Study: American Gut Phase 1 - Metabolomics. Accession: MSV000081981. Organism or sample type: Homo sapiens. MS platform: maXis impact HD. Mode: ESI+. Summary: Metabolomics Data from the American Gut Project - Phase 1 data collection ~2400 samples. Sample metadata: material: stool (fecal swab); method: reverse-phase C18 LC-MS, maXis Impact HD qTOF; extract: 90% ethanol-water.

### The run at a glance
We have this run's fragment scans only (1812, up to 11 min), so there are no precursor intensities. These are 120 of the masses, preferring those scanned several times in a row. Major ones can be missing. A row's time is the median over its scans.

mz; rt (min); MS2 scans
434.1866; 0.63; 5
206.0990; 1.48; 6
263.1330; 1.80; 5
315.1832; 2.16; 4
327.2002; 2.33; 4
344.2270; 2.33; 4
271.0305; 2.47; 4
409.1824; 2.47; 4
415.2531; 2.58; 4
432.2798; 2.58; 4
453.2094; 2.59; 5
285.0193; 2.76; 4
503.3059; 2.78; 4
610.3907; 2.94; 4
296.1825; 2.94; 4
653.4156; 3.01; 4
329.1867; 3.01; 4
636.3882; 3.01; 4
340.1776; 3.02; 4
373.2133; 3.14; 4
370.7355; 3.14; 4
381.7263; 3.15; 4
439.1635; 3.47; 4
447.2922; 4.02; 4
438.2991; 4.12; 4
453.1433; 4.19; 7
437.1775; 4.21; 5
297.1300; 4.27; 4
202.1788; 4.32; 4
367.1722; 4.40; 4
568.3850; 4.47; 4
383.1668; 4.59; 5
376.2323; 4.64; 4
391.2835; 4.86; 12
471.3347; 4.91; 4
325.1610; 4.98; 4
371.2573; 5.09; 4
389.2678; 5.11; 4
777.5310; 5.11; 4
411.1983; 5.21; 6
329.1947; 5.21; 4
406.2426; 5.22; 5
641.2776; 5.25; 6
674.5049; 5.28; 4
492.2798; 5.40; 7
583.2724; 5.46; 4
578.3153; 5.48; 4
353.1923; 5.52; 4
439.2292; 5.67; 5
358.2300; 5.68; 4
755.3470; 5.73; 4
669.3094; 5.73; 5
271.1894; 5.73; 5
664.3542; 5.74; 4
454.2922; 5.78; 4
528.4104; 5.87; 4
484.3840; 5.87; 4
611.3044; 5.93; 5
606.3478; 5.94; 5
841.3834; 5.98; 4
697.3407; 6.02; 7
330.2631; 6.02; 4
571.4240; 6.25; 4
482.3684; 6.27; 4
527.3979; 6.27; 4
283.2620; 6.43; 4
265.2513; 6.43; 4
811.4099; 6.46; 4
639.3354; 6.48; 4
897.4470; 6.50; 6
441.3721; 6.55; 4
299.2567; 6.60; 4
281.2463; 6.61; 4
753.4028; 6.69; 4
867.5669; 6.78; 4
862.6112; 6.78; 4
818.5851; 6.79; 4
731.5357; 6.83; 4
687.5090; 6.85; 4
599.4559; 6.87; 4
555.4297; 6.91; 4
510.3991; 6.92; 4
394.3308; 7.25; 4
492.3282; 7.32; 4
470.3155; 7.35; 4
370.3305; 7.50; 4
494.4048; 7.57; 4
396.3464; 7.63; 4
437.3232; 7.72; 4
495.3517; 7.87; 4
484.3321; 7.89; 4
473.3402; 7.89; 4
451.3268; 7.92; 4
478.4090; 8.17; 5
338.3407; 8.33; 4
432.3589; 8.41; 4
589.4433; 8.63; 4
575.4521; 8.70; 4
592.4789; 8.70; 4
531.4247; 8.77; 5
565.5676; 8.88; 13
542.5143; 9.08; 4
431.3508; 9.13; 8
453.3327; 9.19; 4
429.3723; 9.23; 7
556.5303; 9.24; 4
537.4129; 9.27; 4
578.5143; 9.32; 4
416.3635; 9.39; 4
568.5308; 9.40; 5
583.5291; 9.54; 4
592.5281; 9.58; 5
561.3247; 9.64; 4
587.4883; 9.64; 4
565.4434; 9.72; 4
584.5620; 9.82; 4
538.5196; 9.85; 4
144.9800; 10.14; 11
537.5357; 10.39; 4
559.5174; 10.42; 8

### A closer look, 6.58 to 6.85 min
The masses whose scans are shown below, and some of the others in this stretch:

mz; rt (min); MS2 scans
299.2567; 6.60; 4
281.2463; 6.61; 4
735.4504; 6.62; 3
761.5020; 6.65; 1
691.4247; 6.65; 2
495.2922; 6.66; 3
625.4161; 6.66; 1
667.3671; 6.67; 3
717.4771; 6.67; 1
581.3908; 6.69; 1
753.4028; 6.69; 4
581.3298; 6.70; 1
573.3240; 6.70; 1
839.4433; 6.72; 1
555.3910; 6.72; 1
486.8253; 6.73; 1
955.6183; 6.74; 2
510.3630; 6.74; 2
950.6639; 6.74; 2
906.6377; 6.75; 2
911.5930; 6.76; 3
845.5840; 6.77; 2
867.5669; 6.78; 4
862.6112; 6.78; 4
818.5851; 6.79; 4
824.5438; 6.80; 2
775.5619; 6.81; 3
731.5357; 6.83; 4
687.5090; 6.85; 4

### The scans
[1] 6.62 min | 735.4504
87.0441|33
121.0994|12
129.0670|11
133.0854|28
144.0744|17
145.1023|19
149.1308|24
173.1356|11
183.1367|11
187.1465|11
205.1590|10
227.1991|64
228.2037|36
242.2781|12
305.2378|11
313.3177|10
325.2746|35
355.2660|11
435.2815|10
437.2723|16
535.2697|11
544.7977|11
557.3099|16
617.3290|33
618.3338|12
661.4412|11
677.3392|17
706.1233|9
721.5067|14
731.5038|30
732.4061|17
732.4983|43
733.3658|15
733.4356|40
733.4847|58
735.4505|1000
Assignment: Ion formula probably C35H68NaO14+. This ion alone may not settle the call.

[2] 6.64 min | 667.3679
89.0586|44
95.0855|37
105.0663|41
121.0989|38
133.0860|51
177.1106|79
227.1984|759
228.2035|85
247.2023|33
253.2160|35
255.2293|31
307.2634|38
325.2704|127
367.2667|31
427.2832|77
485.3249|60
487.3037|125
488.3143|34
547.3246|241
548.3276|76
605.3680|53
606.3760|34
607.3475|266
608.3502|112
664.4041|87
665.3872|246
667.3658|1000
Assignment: Neutral losses: C2H4O2 to 607.3475, C6H12O6 to 487.3037. Small ions: 89.0586 C4H9O2+. No confident formula. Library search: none.

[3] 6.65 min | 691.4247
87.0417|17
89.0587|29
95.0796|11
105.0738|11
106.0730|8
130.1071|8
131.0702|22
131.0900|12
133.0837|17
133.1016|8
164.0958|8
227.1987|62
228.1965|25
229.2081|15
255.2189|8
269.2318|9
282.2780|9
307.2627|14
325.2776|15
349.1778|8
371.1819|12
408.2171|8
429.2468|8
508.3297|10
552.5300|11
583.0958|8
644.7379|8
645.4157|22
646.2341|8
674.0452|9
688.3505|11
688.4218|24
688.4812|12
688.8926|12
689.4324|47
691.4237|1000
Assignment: Ion formula probably C33H64NaO13+. This ion alone may not settle the call.

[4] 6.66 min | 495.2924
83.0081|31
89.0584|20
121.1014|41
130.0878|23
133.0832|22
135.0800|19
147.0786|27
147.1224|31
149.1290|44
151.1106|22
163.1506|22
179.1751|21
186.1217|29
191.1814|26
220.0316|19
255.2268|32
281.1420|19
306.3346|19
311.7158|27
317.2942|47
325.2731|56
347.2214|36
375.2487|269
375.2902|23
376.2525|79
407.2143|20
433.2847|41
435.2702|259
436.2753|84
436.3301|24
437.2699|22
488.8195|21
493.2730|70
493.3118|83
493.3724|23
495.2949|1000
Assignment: Neutral losses: C2H4O2 to 435.2702. Small ions: 147.1224 C5H15N4O+, 135.0800 C9H11O+, 121.1014 C9H13+, 89.0584 C4H9O2+. No confident formula. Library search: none.

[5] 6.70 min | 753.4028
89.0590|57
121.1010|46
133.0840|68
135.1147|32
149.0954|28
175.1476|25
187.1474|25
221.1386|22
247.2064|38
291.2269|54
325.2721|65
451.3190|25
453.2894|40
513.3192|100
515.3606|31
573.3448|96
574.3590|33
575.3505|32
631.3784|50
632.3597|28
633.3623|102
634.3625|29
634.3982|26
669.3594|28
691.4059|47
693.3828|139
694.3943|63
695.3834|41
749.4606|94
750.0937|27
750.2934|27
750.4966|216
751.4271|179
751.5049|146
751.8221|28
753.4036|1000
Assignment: Small ions: 121.1010 C9H13+, 89.0590 C4H9O2+. Commonly read as 89.0590 (polyethylene glycol unit), though other structures fit. No confident formula. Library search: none.

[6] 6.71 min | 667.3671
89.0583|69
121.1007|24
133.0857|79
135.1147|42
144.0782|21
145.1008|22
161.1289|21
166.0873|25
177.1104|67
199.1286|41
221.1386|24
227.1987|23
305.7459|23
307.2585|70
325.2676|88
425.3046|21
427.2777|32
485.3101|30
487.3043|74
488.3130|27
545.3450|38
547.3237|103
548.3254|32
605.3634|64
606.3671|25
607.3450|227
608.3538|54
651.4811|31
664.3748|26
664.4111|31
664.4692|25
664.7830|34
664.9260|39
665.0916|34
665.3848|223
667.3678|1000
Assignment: Neutral losses: C2H4O2 to 607.3450, C6H12O6 to 487.3043. Small ions: 145.1008 C11H13+, 133.0857 C6H13O3+, 121.1007 C9H13+, 89.0583 C4H9O2+. Commonly read as 133.0857 (polyethylene glycol unit), 89.0583 (polyethylene glycol unit), though other structures fit. No confident formula. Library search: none.

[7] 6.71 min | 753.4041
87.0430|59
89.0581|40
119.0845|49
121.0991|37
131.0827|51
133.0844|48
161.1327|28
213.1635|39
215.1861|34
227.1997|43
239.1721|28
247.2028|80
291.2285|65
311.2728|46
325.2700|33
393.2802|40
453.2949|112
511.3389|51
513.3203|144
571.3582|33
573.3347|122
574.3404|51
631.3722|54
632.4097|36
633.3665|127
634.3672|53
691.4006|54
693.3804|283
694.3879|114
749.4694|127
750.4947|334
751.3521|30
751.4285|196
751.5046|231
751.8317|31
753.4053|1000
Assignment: Neutral losses: C2H4O2 to 693.3804. Small ions: 119.0845 C9H11+, 89.0581 C4H9O2+, 87.0430 C4H7O2+. No confident formula. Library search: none.

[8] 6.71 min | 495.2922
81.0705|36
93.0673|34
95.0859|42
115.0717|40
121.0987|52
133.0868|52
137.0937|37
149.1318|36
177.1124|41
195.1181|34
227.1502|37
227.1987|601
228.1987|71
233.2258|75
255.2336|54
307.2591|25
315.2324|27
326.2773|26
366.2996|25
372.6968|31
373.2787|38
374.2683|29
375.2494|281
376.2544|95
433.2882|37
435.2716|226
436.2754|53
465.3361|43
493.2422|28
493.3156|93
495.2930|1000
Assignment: Ion formula probably C25H44NaO8+. A better scan would help confirm this.
Peak assignments: 95.0859: C7H11+; 137.0937: C7H14NaO+; 149.1318: C11H17+; 227.1987: C14H27O2+; 233.2258: C17H29+; 433.2882: C24H42NaO5+ (loss of CH2O3); 495.2930: precursor

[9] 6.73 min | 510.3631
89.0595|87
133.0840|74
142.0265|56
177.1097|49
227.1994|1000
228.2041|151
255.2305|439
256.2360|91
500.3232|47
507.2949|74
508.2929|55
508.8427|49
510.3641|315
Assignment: Ion formula probably C25H52NO9+.
Peak assignments: 89.0595: C4H9O2+; 133.0840: C6H13O3+; 177.1097: C8H17O4+; 227.1994: C14H27O2+; 255.2305: C16H31O2+; 510.3641: precursor
Structure candidates for C25H48O9 [M+NH4]+, most likely first: CCCCCCCCCCCC(=O)OCCOCCOCCOCCOCCOCC(=O)OC, p=42%; CCCCCCCCCCCC(=O)OCCOCCOCCOCCOCCOCCC(=O)O, p=12%; other, p=46%

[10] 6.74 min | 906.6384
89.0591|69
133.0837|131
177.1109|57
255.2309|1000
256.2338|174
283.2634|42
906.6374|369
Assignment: [M+NH4]+ of C44H88O17; probably CCCCCCCCCCCCCC(=O)OCCOCCOCCOCCOCCOCCOCCOCCOCCOCCOCCOCCOCCOCCOCCO or a near isomer.
Peak assignments: 89.0591: C4H9O2+; 177.1109: C8H17O4+; 255.2309: C16H31O2+; 906.6374: precursor

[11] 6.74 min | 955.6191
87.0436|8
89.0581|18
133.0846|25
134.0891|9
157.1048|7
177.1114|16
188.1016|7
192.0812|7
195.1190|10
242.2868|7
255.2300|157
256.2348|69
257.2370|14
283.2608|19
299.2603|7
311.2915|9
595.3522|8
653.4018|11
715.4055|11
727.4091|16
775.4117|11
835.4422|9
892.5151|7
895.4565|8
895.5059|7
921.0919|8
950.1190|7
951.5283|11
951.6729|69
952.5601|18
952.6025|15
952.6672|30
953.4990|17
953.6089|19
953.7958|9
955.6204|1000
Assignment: Small ions: 89.0581 C4H9O2+, 87.0436 C4H7O2+. No confident formula. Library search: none.

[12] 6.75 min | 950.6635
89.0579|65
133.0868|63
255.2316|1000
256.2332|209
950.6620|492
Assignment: [M+NH4]+ of C46H92O18; probably CCCCCCCCCCCCCC(=O)OCCOCCOCCOCCOCCOCCOCCOCCOCCOCCOCCOCCOCCOCCOCCOCCO or a near isomer. Likely class: Fatty Acyls.
Peak assignments: 255.2316: C16H31O2+; 950.6620: precursor

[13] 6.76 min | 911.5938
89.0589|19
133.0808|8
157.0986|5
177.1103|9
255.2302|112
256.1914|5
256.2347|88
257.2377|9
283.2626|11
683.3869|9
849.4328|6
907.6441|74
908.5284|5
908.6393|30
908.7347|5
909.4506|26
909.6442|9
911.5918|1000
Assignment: Comes out with scan 10, and the two masses fit one molecule, C44H88O17, as [M+NH4]+ there and [M+Na]+ here. [M+Na]+ of C44H88O17; probably CCCCCCCCCCCCCC(=O)OCCOCCOCCOCCOCCOCCOCCOCCOCCOCCOCCOCCOCCOCCOCCO or a near isomer.

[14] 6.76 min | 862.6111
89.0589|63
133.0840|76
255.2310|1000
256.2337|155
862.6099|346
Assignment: [M+NH4]+ of C42H84O16; probably CCCCCCCCCCCCCC(=O)OCCOCCOCCOCCOCCOCCOCCOCCOCCOCCOCCOCCOCCOCCO or a near isomer. Likely class: Fatty Acyls.
Peak assignments: 89.0589: C4H9O2+; 133.0840: C6H13O3+; 255.2310: C16H31O2+; 862.6099: precursor

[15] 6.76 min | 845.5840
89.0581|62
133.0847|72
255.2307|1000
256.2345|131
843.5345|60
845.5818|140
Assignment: Appears at about the same time as scan 14, and together they fit one molecule, C42H84O16, as [M+NH4]+ there and [M+H]+ here. Tentatively CCCCCCCCCCCCCC(=O)OCCOCCOCCOCCOCCOCCOCCOCCOCCOCCOCCOCCOCCOCCO or a related isomer (C42H84O16, [M+H]+).
Peak assignments: 89.0581: C4H9O2+; 133.0847: C6H13O3+; 255.2307: C16H31O2+; 845.5818: precursor

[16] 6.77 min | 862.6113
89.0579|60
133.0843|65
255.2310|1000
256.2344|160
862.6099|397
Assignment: [M+NH4]+ of C42H84O16; probably CCCCCCCCCCCCCC(=O)OCCOCCOCCOCCOCCOCCOCCOCCOCCOCCOCCOCCOCCOCCO or a near isomer. Likely class: Fatty Acyls.
Peak assignments: 133.0843: C6H13O3+; 255.2310: C16H31O2+; 862.6099: precursor

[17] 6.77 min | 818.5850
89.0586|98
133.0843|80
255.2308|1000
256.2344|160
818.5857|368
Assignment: [M+NH4]+ of C40H80O15; probably CCCCCCCCCCCCCC(=O)OCCOCCOCCOCCOCCOCCOCCOCCOCCOCCOCCOCCOCCO or a near isomer. Likely class: Fatty Acyls.
Peak assignments: 89.0586: C4H9O2+; 133.0843: C6H13O3+; 255.2308: C16H31O2+; 818.5857: precursor

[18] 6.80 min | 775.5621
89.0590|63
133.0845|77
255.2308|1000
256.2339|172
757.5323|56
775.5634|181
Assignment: Ion formula probably C39H81O14+. The selected precursor is its M+2 isotope peak.

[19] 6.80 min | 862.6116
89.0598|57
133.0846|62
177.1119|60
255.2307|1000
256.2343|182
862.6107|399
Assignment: [M+NH4]+ of C42H84O16; probably CCCCCCCCCCCCCC(=O)OCCOCCOCCOCCOCCOCCOCCOCCOCCOCCOCCOCCOCCOCCO or a near isomer. Likely class: Fatty Acyls.
Peak assignments: 89.0598: C4H9O2+; 133.0846: C6H13O3+; 177.1119: C8H17O4+; 255.2307: C16H31O2+; 862.6107: precursor

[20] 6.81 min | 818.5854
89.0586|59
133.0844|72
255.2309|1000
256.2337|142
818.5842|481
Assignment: [M+NH4]+ of C40H80O15; probably CCCCCCCCCCCCCC(=O)OCCOCCOCCOCCOCCOCCOCCOCCOCCOCCOCCOCCOCCO or a near isomer. Likely class: Fatty Acyls.
Peak assignments: 89.0586: C4H9O2+; 133.0844: C6H13O3+; 255.2309: C16H31O2+; 818.5842: precursor

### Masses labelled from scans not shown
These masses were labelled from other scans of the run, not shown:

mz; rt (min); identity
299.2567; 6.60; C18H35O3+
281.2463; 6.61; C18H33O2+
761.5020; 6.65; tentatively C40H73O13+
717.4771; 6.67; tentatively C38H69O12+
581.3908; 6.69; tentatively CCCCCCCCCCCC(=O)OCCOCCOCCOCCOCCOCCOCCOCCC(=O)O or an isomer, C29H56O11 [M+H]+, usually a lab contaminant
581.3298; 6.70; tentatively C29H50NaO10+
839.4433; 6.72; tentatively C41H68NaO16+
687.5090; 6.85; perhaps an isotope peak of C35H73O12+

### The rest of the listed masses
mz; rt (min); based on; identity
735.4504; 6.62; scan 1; tentatively C35H68NaO14+
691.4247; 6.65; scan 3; tentatively C33H64NaO13+
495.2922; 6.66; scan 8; tentatively C25H44NaO8+
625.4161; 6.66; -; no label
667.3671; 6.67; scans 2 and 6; no label
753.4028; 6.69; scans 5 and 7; no label
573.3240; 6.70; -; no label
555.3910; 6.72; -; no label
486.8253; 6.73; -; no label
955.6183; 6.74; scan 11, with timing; probably [M+Na]+ of the molecule that gives 950.6639 (C46H92O18), usually a lab contaminant
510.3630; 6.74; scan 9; tentatively C25H52NO9+
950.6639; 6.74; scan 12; likely CCCCCCCCCCCCCC(=O)OCCOCCOCCOCCOCCOCCOCCOCCOCCOCCOCCOCCOCCOCCOCCOCCO or an isomer, C46H92O18 [M+NH4]+, usually a lab contaminant
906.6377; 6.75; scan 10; likely CCCCCCCCCCCCCC(=O)OCCOCCOCCOCCOCCOCCOCCOCCOCCOCCOCCOCCOCCOCCOCCO or an isomer, C44H88O17 [M+NH4]+, usually a lab contaminant
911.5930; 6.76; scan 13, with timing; probably [M+Na]+ of the molecule that gives 906.6377 (C44H88O17), usually a lab contaminant
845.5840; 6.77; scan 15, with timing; probably [M+H]+ of the molecule that gives 862.6112 (C42H84O16), usually a lab contaminant
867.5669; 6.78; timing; probably [M+Na]+ of the molecule that gives 862.6112 (C42H84O16), usually a lab contaminant
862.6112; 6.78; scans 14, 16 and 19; likely CCCCCCCCCCCCCC(=O)OCCOCCOCCOCCOCCOCCOCCOCCOCCOCCOCCOCCOCCOCCO or an isomer, C42H84O16 [M+NH4]+, usually a lab contaminant
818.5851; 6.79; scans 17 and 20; likely CCCCCCCCCCCCCC(=O)OCCOCCOCCOCCOCCOCCOCCOCCOCCOCCOCCOCCOCCO or an isomer, C40H80O15 [M+NH4]+, usually a lab contaminant
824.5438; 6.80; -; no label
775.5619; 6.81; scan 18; perhaps an isotope peak of C39H81O14+
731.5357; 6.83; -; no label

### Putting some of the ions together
- At 6.74 min, 2 masses probably come from one molecule, likely CCCCCCCCCCCCCC(=O)OCCOCCOCCOCCOCCOCCOCCOCCOCCOCCOCCOCCOCCOCCOCCOCCO or an isomer (C46H92O18), usually a lab contaminant: 950.6639 [M+NH4]+ and 955.6183 [M+Na]+.
- At 6.75 min, 2 masses probably come from one molecule, likely CCCCCCCCCCCCCC(=O)OCCOCCOCCOCCOCCOCCOCCOCCOCCOCCOCCOCCOCCOCCOCCO or an isomer (C44H88O17), usually a lab contaminant: 906.6377 [M+NH4]+ and 911.5930 [M+Na]+.
- At 6.78 min, 3 masses probably come from one molecule, likely CCCCCCCCCCCCCC(=O)OCCOCCOCCOCCOCCOCCOCCOCCOCCOCCOCCOCCOCCOCCO or an isomer (C42H84O16), usually a lab contaminant: 862.6112 [M+NH4]+, 845.5840 [M+H]+ and 867.5669 [M+Na]+.